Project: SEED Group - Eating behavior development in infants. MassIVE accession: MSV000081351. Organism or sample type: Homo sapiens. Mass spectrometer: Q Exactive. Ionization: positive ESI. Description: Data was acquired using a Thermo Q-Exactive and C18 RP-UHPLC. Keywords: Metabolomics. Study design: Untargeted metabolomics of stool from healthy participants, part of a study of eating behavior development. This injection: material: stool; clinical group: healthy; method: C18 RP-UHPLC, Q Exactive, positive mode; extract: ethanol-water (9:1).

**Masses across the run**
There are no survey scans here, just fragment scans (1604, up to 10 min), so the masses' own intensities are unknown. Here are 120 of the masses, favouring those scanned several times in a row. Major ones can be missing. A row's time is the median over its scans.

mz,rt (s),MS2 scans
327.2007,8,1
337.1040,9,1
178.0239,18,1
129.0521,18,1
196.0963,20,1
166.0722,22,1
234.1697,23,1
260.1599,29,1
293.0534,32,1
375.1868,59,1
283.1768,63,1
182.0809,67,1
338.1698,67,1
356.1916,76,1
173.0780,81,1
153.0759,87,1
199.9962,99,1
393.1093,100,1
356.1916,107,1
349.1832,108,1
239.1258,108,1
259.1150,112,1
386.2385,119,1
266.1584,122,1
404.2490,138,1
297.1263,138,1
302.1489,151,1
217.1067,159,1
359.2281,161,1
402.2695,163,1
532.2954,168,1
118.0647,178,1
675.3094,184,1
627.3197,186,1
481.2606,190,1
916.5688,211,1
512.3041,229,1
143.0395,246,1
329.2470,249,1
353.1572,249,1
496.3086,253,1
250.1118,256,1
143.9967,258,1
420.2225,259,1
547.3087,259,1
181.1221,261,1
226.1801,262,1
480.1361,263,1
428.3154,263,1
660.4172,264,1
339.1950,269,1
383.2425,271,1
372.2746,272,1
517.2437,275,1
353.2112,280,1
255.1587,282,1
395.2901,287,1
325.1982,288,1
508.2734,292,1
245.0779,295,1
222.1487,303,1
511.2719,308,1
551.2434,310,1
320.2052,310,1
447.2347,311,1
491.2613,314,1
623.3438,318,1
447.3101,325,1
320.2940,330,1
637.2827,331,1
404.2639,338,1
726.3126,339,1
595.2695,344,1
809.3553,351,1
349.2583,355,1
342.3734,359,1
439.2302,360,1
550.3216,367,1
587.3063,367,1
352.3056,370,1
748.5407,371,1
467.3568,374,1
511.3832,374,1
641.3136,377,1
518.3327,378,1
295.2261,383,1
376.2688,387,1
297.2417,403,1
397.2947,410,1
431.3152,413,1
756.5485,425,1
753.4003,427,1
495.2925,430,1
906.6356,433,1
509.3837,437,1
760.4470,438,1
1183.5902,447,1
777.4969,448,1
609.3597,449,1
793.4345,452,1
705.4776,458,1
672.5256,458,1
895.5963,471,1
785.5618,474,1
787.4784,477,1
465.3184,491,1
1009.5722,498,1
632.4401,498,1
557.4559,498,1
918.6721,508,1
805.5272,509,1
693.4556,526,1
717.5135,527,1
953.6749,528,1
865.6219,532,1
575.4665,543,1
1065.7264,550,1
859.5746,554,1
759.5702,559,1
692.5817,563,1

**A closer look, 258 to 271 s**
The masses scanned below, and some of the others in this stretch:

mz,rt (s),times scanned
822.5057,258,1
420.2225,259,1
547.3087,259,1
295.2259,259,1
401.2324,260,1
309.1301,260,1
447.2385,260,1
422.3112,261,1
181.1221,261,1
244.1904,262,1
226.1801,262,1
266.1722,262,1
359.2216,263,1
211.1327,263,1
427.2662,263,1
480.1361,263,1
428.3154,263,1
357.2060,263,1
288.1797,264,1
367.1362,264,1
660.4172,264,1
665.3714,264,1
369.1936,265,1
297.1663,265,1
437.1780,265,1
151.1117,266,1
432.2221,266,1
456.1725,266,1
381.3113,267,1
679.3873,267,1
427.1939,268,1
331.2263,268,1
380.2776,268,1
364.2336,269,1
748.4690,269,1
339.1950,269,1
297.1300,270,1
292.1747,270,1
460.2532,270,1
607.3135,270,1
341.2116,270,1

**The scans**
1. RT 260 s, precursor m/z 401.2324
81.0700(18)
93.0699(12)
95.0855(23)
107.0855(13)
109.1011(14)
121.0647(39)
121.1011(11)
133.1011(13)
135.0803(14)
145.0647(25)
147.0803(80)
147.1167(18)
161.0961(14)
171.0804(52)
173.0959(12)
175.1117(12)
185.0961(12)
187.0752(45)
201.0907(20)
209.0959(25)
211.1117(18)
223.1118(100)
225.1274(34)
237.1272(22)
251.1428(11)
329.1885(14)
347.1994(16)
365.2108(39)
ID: C24H33O5+; most likely C24H32O5 as [M+H]+. No structure assigned. Confidence 0.84. Class: Steroids and steroid derivatives.
Ranked candidates for C24H32O5 [M+H]+:
  CC(CCC(=O)O)C1CCC2C3C(=O)CC4=CC(=O)C=CC4(C)C3CC(O)C12C (in silico), p=11%
  not listed, p=89%
Fragment ions:
  81.0700 C6H9+
  93.0699 C7H9+
  95.0855 C7H11+
  107.0855 C8H11+
  109.1011 C8H13+
  121.0647 C8H9O+
  135.0803 C9H11O+
  145.0647 C10H9O+
  147.0803 C10H11O+
  147.1167 C11H15+
  161.0961 C11H13O+
  171.0804 C12H11O+
  173.0959 C12H13O+
  175.1117 C12H15O+
  185.0961 C13H13O+
  187.0752 C12H11O2+
  201.0907 C13H13O2+
  209.0959 C15H13O+
  211.1117 C15H15O+
  223.1118 C16H15O+
  225.1274 C16H17O+
  237.1272 C17H17O+
  251.1428 C18H19O+
  329.1885 C24H25O+
  347.1994 C24H27O2+ loss of 3 H2O
  365.2108 C24H29O3+ loss of 2 H2O

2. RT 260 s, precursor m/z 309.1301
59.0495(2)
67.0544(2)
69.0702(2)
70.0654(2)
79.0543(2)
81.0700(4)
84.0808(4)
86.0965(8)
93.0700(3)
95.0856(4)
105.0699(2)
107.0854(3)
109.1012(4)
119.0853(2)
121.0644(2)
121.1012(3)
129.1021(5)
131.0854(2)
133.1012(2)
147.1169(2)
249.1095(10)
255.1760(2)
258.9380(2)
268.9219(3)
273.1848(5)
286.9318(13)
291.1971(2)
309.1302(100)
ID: Mass differences fit C2H4O2 to 249.1095. Small ions: 147.1169 C11H15+, 131.0854 C10H11+, 129.1021 C6H13N2O+, 119.0853 C9H11+, 109.1012 C8H13+, 107.0854 C8H11+, 105.0699 C8H9+, 95.0856 C7H11+, 93.0700 C7H9+, 86.0965 C5H12N+, 84.0808 C5H10N+, 81.0700 C6H9+, 79.0543 C6H7+, 70.0654 C4H8N+, 69.0702 C5H9+, 67.0544 C5H7+, 59.0495 C3H7O+.

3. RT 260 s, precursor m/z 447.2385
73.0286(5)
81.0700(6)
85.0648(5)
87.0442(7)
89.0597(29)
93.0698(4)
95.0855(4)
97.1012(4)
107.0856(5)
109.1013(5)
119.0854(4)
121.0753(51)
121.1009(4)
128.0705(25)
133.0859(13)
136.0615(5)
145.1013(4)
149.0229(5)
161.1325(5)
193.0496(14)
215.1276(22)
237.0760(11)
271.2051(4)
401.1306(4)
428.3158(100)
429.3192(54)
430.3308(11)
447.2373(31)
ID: Small ions: 161.1325 C12H17+, 128.0705 C6H10NO2+, 121.0753 C7H9N2+, 107.0856 C8H11+, 89.0597 C4H9O2+, 87.0442 C4H7O2+, 81.0700 C6H9+.

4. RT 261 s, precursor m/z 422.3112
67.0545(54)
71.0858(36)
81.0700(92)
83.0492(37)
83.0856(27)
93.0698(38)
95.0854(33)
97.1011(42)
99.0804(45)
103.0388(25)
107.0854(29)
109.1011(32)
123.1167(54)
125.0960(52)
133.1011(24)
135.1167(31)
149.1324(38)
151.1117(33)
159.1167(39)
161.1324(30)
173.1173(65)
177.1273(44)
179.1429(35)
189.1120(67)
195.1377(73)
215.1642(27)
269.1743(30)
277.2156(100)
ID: Probably MG 18:1;O3, C21H40O7, as [M+NH4]+. Confidence 0.84.
Fragment ions:
  67.0545 C5H7+
  71.0858 C5H11+
  81.0700 C6H9+
  83.0492 C5H7O+
  83.0856 C6H11+
  93.0698 C7H9+
  95.0854 C7H11+
  97.1011 C7H13+
  99.0804 C6H11O+
  103.0388 C4H7O3+
  107.0854 C8H11+
  109.1011 C8H13+
  123.1167 C9H15+
  125.0960 C8H13O+
  135.1167 C10H15+
  149.1324 C11H17+
  151.1117 C10H15O+
  159.1167 C12H15+
  161.1324 C12H17+
  173.1173 C9H17O3+
  177.1273 C12H17O+
  179.1429 C12H19O+
  189.1120 C9H17O4+
  195.1377 C12H19O2+
  215.1642 C12H23O3+
  277.2156 C18H29O2+

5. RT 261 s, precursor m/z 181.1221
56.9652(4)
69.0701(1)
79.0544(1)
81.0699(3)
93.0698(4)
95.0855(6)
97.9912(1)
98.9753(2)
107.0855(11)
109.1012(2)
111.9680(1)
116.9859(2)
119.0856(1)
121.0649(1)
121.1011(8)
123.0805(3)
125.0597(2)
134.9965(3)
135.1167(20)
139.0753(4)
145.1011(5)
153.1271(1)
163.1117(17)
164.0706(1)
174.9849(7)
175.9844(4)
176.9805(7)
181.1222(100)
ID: [M+H]+ of C11H16O2, probably Dihydroactinidiolide, CC1(C)CCCC2(C)OC(=O)C=C12. Confidence 0.80. Class: Benzofurans.
Ranked candidates for C11H16O2 [M+H]+:
  Dihydroactinidiolide, CC1(C)CCCC2(C)OC(=O)C=C12, p=80%
  not listed, p=20%
Fragment ions:
  69.0701 C5H9+
  79.0544 C6H7+
  81.0699 C6H9+
  93.0698 C7H9+ loss of C4H8O2
  95.0855 C7H11+ loss of C4H6O2
  107.0855 C8H11+ loss of C3H6O2
  109.1012 C8H13+ loss of C3H4O2
  119.0856 C9H11+ loss of C2H6O2
  121.0649 C8H9O+ loss of C3H8O
  123.0805 C8H11O+ loss of C3H6O
  125.0597 C7H9O2+ loss of C4H8
  135.1167 C10H15+ loss of CH2O2
  139.0753 C8H11O2+ loss of C3H6
  145.1011 C11H13+ loss of 2 H2O
  153.1271 C10H17O+ loss of CO
  163.1117 C11H15O+ loss of H2O
  181.1222 C11H17O2+ precursor

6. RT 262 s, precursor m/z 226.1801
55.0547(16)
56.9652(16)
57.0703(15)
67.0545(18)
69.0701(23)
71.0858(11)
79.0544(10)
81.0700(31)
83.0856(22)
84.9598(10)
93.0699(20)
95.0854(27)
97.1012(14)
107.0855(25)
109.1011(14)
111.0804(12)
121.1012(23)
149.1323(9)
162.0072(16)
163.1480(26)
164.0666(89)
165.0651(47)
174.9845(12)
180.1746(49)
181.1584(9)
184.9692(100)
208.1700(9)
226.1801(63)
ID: Ion formula C13H24NO2+; adduct and structure open. This scan alone may not settle the call. Confidence 0.95.
Fragment ions:
  55.0547 C4H7+
  57.0703 C4H9+
  67.0545 C5H7+
  69.0701 C5H9+
  71.0858 C5H11+
  79.0544 C6H7+
  81.0700 C6H9+
  83.0856 C6H11+
  93.0699 C7H9+
  95.0854 C7H11+
  97.1012 C7H13+
  107.0855 C8H11+
  109.1011 C8H13+
  111.0804 C7H11O+
  149.1323 C11H17+ loss of C2H7NO2
  163.1480 C12H19+ loss of CH5NO2
  180.1746 C12H22N+ loss of CH2O2
  181.1584 C12H21O+ loss of CH3NO
  208.1700 C13H22NO+ loss of H2O
  226.1801 C13H24NO2+ precursor

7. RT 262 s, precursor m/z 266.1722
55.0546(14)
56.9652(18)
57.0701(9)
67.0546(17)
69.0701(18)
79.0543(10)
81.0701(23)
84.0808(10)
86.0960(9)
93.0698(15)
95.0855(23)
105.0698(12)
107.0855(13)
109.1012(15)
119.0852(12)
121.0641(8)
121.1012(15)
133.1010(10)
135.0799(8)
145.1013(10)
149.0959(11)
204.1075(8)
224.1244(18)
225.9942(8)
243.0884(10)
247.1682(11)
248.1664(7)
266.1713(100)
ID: Mass differences fit C3H6 to 224.1244. Small ions: 109.1012 C8H13+, 95.0855 C7H11+, 86.0960 C5H12N+, 84.0808 C5H10N+, 81.0701 C6H9+, 69.0701 C5H9+, 67.0546 C5H7+, 57.0701 C4H9+, 55.0546 C4H7+.

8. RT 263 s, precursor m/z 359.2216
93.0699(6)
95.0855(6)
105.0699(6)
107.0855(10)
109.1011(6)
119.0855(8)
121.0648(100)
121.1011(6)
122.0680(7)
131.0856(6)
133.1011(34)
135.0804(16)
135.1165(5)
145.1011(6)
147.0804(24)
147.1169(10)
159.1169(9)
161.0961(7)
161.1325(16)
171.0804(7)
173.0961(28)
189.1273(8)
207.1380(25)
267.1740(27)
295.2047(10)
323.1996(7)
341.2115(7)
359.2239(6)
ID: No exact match. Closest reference: Methandrostenolone, CC12C=CC(=O)C=C1CCC1C2CCC2(C)C1CCC2(C)O ([M+H]+ 301.2162), shifted by +58.0055 (+C2H2O2). Formula C22H30O4, [M+H]+. The formula is firmer than the structure.
Fragment ions:
  93.0699 C7H9+
  95.0855 C7H11+
  105.0699 C8H9+
  107.0855 C8H11+
  109.1011 C8H13+
  119.0855 C9H11+
  121.0648 C8H9O+
  135.0804 C9H11O+
  135.1165 C10H15+
  147.0804 C10H11O+
  147.1169 C11H15+
  161.0961 C11H13O+
  161.1325 C12H17+
  173.0961 C12H13O+
  207.1380 C13H19O2+
  341.2115 C22H29O3+ loss of H2O
  359.2239 C22H31O4+ precursor

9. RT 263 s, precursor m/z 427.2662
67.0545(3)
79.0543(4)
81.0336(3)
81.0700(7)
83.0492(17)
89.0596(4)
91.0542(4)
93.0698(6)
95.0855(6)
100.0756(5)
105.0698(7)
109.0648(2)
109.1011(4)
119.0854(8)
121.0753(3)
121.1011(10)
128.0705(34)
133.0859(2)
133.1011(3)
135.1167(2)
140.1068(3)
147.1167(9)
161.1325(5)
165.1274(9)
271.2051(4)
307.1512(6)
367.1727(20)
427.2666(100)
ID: Appears at about the same time as scan 4, and together they fit one molecule, C21H40O7, as [M+NH4]+ there and [M+Na]+ here. That would make the ion C21H40NaO7+.
Fragment ions:
  67.0545 C5H7+
  79.0543 C6H7+
  81.0336 C5H5O+
  81.0700 C6H9+
  83.0492 C5H7O+
  89.0596 C4H9O2+
  91.0542 C7H7+
  93.0698 C7H9+
  95.0855 C7H11+
  105.0698 C8H9+
  109.0648 C7H9O+
  109.1011 C8H13+
  119.0854 C9H11+
  135.1167 C10H15+
  147.1167 C11H15+
  161.1325 C12H17+
  165.1274 C11H17O+
  271.2051 C19H27O+
  427.2666 C21H40NaO7+ precursor

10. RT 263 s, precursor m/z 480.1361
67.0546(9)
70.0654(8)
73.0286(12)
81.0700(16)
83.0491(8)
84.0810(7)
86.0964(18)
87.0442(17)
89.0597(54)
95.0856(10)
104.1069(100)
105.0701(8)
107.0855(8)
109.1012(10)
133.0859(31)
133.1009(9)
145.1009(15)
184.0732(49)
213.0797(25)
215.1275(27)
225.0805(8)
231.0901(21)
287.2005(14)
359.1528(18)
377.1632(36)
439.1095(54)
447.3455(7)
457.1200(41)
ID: Small ions: 145.1009 C11H13+, 109.1012 C8H13+, 107.0855 C8H11+, 105.0701 C8H9+, 104.1069 C5H14NO+, 95.0856 C7H11+, 89.0597 C4H9O2+, 87.0442 C4H7O2+, 86.0964 C5H12N+, 84.0810 C5H10N+, 83.0491 C5H7O+, 81.0700 C6H9+, 73.0286 C3H5O2+, 70.0654 C4H8N+, 67.0546 C5H7+.

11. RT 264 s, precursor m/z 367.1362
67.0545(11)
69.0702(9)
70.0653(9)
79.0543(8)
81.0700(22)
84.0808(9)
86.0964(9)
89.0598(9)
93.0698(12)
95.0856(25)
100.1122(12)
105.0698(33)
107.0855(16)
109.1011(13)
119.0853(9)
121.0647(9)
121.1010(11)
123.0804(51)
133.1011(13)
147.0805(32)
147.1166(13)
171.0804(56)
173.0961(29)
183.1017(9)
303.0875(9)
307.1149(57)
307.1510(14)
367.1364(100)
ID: Mass differences fit C2H4O2 to 307.1149. Small ions: 147.1166 C11H15+, 123.0804 C8H11O+, 121.0647 C8H9O+, 119.0853 C9H11+, 109.1011 C8H13+, 107.0855 C8H11+, 105.0698 C8H9+, 100.1122 C6H14N+, 95.0856 C7H11+, 93.0698 C7H9+, 89.0598 C4H9O2+, 86.0964 C5H12N+, 84.0808 C5H10N+, 81.0700 C6H9+, 79.0543 C6H7+, 70.0653 C4H8N+, 69.0702 C5H9+, 67.0545 C5H7+.

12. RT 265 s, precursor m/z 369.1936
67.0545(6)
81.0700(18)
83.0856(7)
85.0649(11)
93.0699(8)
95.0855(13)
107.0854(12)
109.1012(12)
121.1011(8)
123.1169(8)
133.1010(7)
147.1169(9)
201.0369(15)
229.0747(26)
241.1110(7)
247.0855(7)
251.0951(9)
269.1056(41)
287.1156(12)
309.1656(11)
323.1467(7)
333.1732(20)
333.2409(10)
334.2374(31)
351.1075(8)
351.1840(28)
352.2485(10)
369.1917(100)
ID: Mass differences fit H2O to 351.1840, 2 H2O to 333.1732. Small ions: 147.1169 C11H15+, 123.1169 C9H15+, 109.1012 C8H13+, 107.0854 C8H11+, 95.0855 C7H11+, 93.0699 C7H9+, 85.0649 C5H9O+, 83.0856 C6H11+, 81.0700 C6H9+, 67.0545 C5H7+.

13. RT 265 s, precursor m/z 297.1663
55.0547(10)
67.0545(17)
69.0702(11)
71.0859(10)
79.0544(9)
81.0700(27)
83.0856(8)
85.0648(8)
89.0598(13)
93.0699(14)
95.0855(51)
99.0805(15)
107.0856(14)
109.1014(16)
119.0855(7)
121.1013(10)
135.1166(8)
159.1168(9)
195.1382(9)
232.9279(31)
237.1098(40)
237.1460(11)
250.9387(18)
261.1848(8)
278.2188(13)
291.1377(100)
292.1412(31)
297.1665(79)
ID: C14H26NaO5+; most likely C14H26O5 as [M+Na]+. No structure assigned. This scan alone may not settle the call. Confidence 0.75.
Fragment ions:
  55.0547 C4H7+
  67.0545 C5H7+
  69.0702 C5H9+
  71.0859 C5H11+
  79.0544 C6H7+
  81.0700 C6H9+
  83.0856 C6H11+
  85.0648 C5H9O+
  89.0598 C4H9O2+
  93.0699 C7H9+
  95.0855 C7H11+
  99.0805 C6H11O+
  107.0856 C8H11+
  109.1014 C8H13+
  119.0855 C9H11+
  135.1166 C10H15+
  159.1168 C12H15+
  195.1382 C12H19O2+
  237.1098 C11H18NaO4+ loss of C3H8O
  237.1460 C12H22NaO3+ loss of C2H4O2
  297.1665 C14H26NaO5+ precursor

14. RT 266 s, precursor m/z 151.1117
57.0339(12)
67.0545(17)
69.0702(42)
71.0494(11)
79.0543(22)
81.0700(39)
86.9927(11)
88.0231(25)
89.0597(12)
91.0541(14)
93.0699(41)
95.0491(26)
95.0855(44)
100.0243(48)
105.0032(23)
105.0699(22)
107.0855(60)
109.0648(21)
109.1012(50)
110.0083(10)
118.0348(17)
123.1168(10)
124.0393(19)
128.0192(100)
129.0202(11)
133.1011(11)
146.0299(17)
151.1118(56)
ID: Ion formula C10H15O+; adduct and structure open. Confidence 1.00.
Fragment ions:
  57.0339 C3H5O+ loss of C7H10
  67.0545 C5H7+ loss of C5H8O
  69.0702 C5H9+ loss of C5H6O
  71.0494 C4H7O+ loss of C6H8
  79.0543 C6H7+ loss of C4H8O
  81.0700 C6H9+ loss of C4H6O
  91.0541 C7H7+ loss of C3H8O
  93.0699 C7H9+ loss of C3H6O
  95.0491 C6H7O+ loss of C4H8
  95.0855 C7H11+ loss of C3H4O
  105.0699 C8H9+ loss of C2H6O
  107.0855 C8H11+ loss of C2H4O
  109.0648 C7H9O+ loss of C3H6
  109.1012 C8H13+ loss of C2H2O
  123.1168 C9H15+ loss of CO
  151.1118 C10H15O+ precursor

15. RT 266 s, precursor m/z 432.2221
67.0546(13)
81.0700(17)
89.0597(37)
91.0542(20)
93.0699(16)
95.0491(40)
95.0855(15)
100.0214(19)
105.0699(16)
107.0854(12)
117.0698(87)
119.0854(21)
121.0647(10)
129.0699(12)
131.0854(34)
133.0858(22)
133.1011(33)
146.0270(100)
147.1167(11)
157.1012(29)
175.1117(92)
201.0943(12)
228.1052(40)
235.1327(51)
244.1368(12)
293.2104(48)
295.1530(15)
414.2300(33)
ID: C20H34NO9+; most likely C20H30O9 as [M+NH4]+. No structure assigned. This scan alone may not settle the call. Confidence 0.92.
Fragment ions:
  67.0546 C5H7+
  81.0700 C6H9+
  89.0597 C4H9O2+
  91.0542 C7H7+
  93.0699 C7H9+
  95.0491 C6H7O+
  95.0855 C7H11+
  105.0699 C8H9+
  107.0854 C8H11+
  117.0698 C9H9+
  119.0854 C9H11+
  121.0647 C8H9O+
  129.0699 C10H9+
  131.0854 C10H11+
  147.1167 C11H15+
  157.1012 C12H13+
  175.1117 C12H15O+
  235.1327 C14H19O3+
  293.2104 C18H29O3+
  295.1530 C16H23O5+

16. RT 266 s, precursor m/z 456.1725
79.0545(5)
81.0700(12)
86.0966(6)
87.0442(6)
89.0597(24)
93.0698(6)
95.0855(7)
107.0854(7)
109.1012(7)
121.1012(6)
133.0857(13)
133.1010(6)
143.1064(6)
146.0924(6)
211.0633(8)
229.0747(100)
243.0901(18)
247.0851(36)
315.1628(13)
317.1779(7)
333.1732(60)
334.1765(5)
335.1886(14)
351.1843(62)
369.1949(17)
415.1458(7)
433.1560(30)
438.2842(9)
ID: Candidate ion formulas, none certain: C18H34NO8S2+, score 0.19. Small ions: 146.0924 C5H12N3O2+, 109.1012 C8H13+, 107.0854 C8H11+, 95.0855 C7H11+, 93.0698 C7H9+, 89.0597 C4H9O2+, 87.0442 C4H7O2+, 86.0966 C5H12N+, 81.0700 C6H9+, 79.0545 C6H7+.

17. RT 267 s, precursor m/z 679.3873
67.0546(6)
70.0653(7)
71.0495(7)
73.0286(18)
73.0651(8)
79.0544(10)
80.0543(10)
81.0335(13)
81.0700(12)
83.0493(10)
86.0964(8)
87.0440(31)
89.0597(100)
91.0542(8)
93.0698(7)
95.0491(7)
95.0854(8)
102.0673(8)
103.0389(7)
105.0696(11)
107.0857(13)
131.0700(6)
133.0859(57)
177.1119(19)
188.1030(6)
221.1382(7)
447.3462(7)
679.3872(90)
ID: Ion formula probably C31H60NaO14+. Another ion of the same compound would help confirm this. Confidence 0.70.
Fragment ions:
  67.0546 C5H7+
  71.0495 C4H7O+
  73.0286 C3H5O2+
  73.0651 C4H9O+
  79.0544 C6H7+
  81.0335 C5H5O+
  81.0700 C6H9+
  83.0493 C5H7O+
  87.0440 C4H7O2+
  89.0597 C4H9O2+
  91.0542 C7H7+
  93.0698 C7H9+
  95.0491 C6H7O+
  95.0854 C7H11+
  103.0389 C4H7O3+
  105.0696 C8H9+
  107.0857 C8H11+
  131.0700 C6H11O3+
  177.1119 C8H17O4+
  221.1382 C10H21O5+
  679.3872 C31H60NaO14+ precursor

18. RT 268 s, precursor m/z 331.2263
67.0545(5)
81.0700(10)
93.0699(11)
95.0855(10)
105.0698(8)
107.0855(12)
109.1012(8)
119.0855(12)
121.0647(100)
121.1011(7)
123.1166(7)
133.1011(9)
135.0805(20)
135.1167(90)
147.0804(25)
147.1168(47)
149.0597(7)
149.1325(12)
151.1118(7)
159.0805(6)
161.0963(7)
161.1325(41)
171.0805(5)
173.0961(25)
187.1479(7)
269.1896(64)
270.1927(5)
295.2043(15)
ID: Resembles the [M+H]+ spectrum of Boldenone (CC12C=CC(=O)C=C1CCC1C2CCC2(C)C(O)CCC12, m/z 287.2006); the precursor differs by +C2H4O. Ion C21H31O3+, neutral C21H30O3. The scaffold is a hypothesis.
Fragment ions:
  81.0700 C6H9+
  93.0699 C7H9+
  95.0855 C7H11+
  105.0698 C8H9+
  107.0855 C8H11+
  109.1012 C8H13+
  119.0855 C9H11+
  121.0647 C8H9O+
  135.0805 C9H11O+
  135.1167 C10H15+
  147.0804 C10H11O+
  147.1168 C11H15+
  149.1325 C11H17+
  151.1118 C10H15O+
  159.0805 C11H11O+
  161.0963 C11H13O+
  161.1325 C12H17+
  171.0805 C12H11O+
  173.0961 C12H13O+
  269.1896 C19H25O+ loss of C2H6O2
  295.2043 C21H27O+ loss of 2 H2O

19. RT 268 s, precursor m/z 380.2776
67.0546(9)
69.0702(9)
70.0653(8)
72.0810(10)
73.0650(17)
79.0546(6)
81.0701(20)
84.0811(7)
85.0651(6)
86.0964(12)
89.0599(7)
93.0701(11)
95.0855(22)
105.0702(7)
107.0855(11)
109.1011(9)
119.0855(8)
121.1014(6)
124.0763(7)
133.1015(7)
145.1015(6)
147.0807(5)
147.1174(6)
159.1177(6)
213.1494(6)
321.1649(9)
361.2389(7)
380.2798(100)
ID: Ion formula probably C22H38NO4+. Confidence 0.57.
Fragment ions:
  67.0546 C5H7+
  69.0702 C5H9+
  70.0653 C4H8N+
  72.0810 C4H10N+
  73.0650 C4H9O+
  79.0546 C6H7+
  81.0701 C6H9+
  84.0811 C5H10N+
  85.0651 C5H9O+
  86.0964 C5H12N+
  93.0701 C7H9+
  95.0855 C7H11+
  105.0702 C8H9+
  107.0855 C8H11+
  109.1011 C8H13+
  119.0855 C9H11+
  124.0763 C7H10NO+
  145.1015 C11H13+
  147.0807 C10H11O+
  147.1174 C11H15+
  159.1177 C12H15+
  213.1494 C12H21O3+
  380.2798 C22H38NO4+ precursor

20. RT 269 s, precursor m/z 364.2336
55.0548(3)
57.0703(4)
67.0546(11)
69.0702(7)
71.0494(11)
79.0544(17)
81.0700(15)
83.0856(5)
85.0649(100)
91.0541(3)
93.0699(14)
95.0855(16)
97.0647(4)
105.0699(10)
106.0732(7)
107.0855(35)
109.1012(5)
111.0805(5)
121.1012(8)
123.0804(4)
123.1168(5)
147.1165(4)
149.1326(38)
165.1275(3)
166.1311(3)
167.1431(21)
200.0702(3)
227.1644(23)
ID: Ion formula probably C17H34NO7+. Confidence 0.63.
Fragment ions:
  67.0546 C5H7+
  69.0702 C5H9+
  71.0494 C4H7O+
  79.0544 C6H7+
  81.0700 C6H9+
  83.0856 C6H11+
  85.0649 C5H9O+
  93.0699 C7H9+
  95.0855 C7H11+
  105.0699 C8H9+
  107.0855 C8H11+
  109.1012 C8H13+
  111.0805 C7H11O+
  123.0804 C8H11O+
  123.1168 C9H15+
  149.1326 C11H17+
  167.1431 C11H19O+
  227.1644 C13H23O3+

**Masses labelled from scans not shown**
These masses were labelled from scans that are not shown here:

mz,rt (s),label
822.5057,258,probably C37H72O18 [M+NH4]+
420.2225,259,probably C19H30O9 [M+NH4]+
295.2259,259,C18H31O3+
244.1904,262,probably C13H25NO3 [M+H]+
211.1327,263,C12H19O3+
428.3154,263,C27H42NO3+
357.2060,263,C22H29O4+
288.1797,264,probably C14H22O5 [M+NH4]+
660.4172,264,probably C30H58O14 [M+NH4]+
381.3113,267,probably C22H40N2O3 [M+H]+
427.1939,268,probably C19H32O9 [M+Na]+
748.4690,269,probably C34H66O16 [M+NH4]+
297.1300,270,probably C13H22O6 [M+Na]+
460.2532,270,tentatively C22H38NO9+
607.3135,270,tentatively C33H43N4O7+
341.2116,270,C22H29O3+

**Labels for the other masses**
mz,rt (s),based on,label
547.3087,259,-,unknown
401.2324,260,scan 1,probably C24H32O5 [M+H]+
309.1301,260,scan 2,unknown
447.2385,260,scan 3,unknown
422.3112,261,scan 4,"likely MG 18:1;O3, C21H40O7 [M+NH4]+"
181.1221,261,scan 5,"likely Dihydroactinidiolide, C11H16O2 [M+H]+"
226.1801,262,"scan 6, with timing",probably [M+H-H2O]+ of the molecule that gives 244.1904 (C13H25NO3)
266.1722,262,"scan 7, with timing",probably [M+Na]+ of the molecule that gives 244.1904 (C13H25NO3)
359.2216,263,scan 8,probably C22H30O4 [M+H]+
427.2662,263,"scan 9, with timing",probably [M+Na]+ of the molecule that gives 422.3112 (likely MG 18:1;O3)
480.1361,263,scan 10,unknown
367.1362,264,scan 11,unknown
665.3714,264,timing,probably [M+Na]+ of the molecule that gives 660.4172 (C30H58O14)
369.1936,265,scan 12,unknown
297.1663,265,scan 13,probably C14H26O5 [M+Na]+
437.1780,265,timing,probably [M+Na]+ of the molecule that gives 432.2221 (C20H30O9)
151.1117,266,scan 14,C10H15O+
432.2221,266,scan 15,probably C20H30O9 [M+NH4]+
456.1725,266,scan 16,unknown
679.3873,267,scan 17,tentatively C31H60NaO14+
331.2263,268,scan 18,probably C21H30O3 [M+H]+
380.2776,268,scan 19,tentatively C22H38NO4+
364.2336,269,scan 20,tentatively C17H34NO7+
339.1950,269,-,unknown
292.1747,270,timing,probably [M+NH4]+ of the molecule that gives 297.1300 (C13H22O6)

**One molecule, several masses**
- At 261 s, 2 masses probably come from one molecule, likely MG 18:1;O3 (C21H40O7): 422.3112 [M+NH4]+ and 427.2662 [M+Na]+.
- At 262 s, 3 masses probably come from one molecule, C13H25NO3: 244.1904 [M+H]+, 266.1722 [M+Na]+ and 226.1801 [M+H-H2O]+.
- At 264 s, 2 masses probably come from one molecule, C30H58O14: 660.4172 [M+NH4]+ and 665.3714 [M+Na]+.
- At 266 s, 2 masses probably come from one molecule, C20H30O9: 432.2221 [M+NH4]+ and 437.1780 [M+Na]+.
- At 270 s, 2 masses probably come from one molecule, C13H22O6: 297.1300 [M+Na]+ and 292.1747 [M+NH4]+.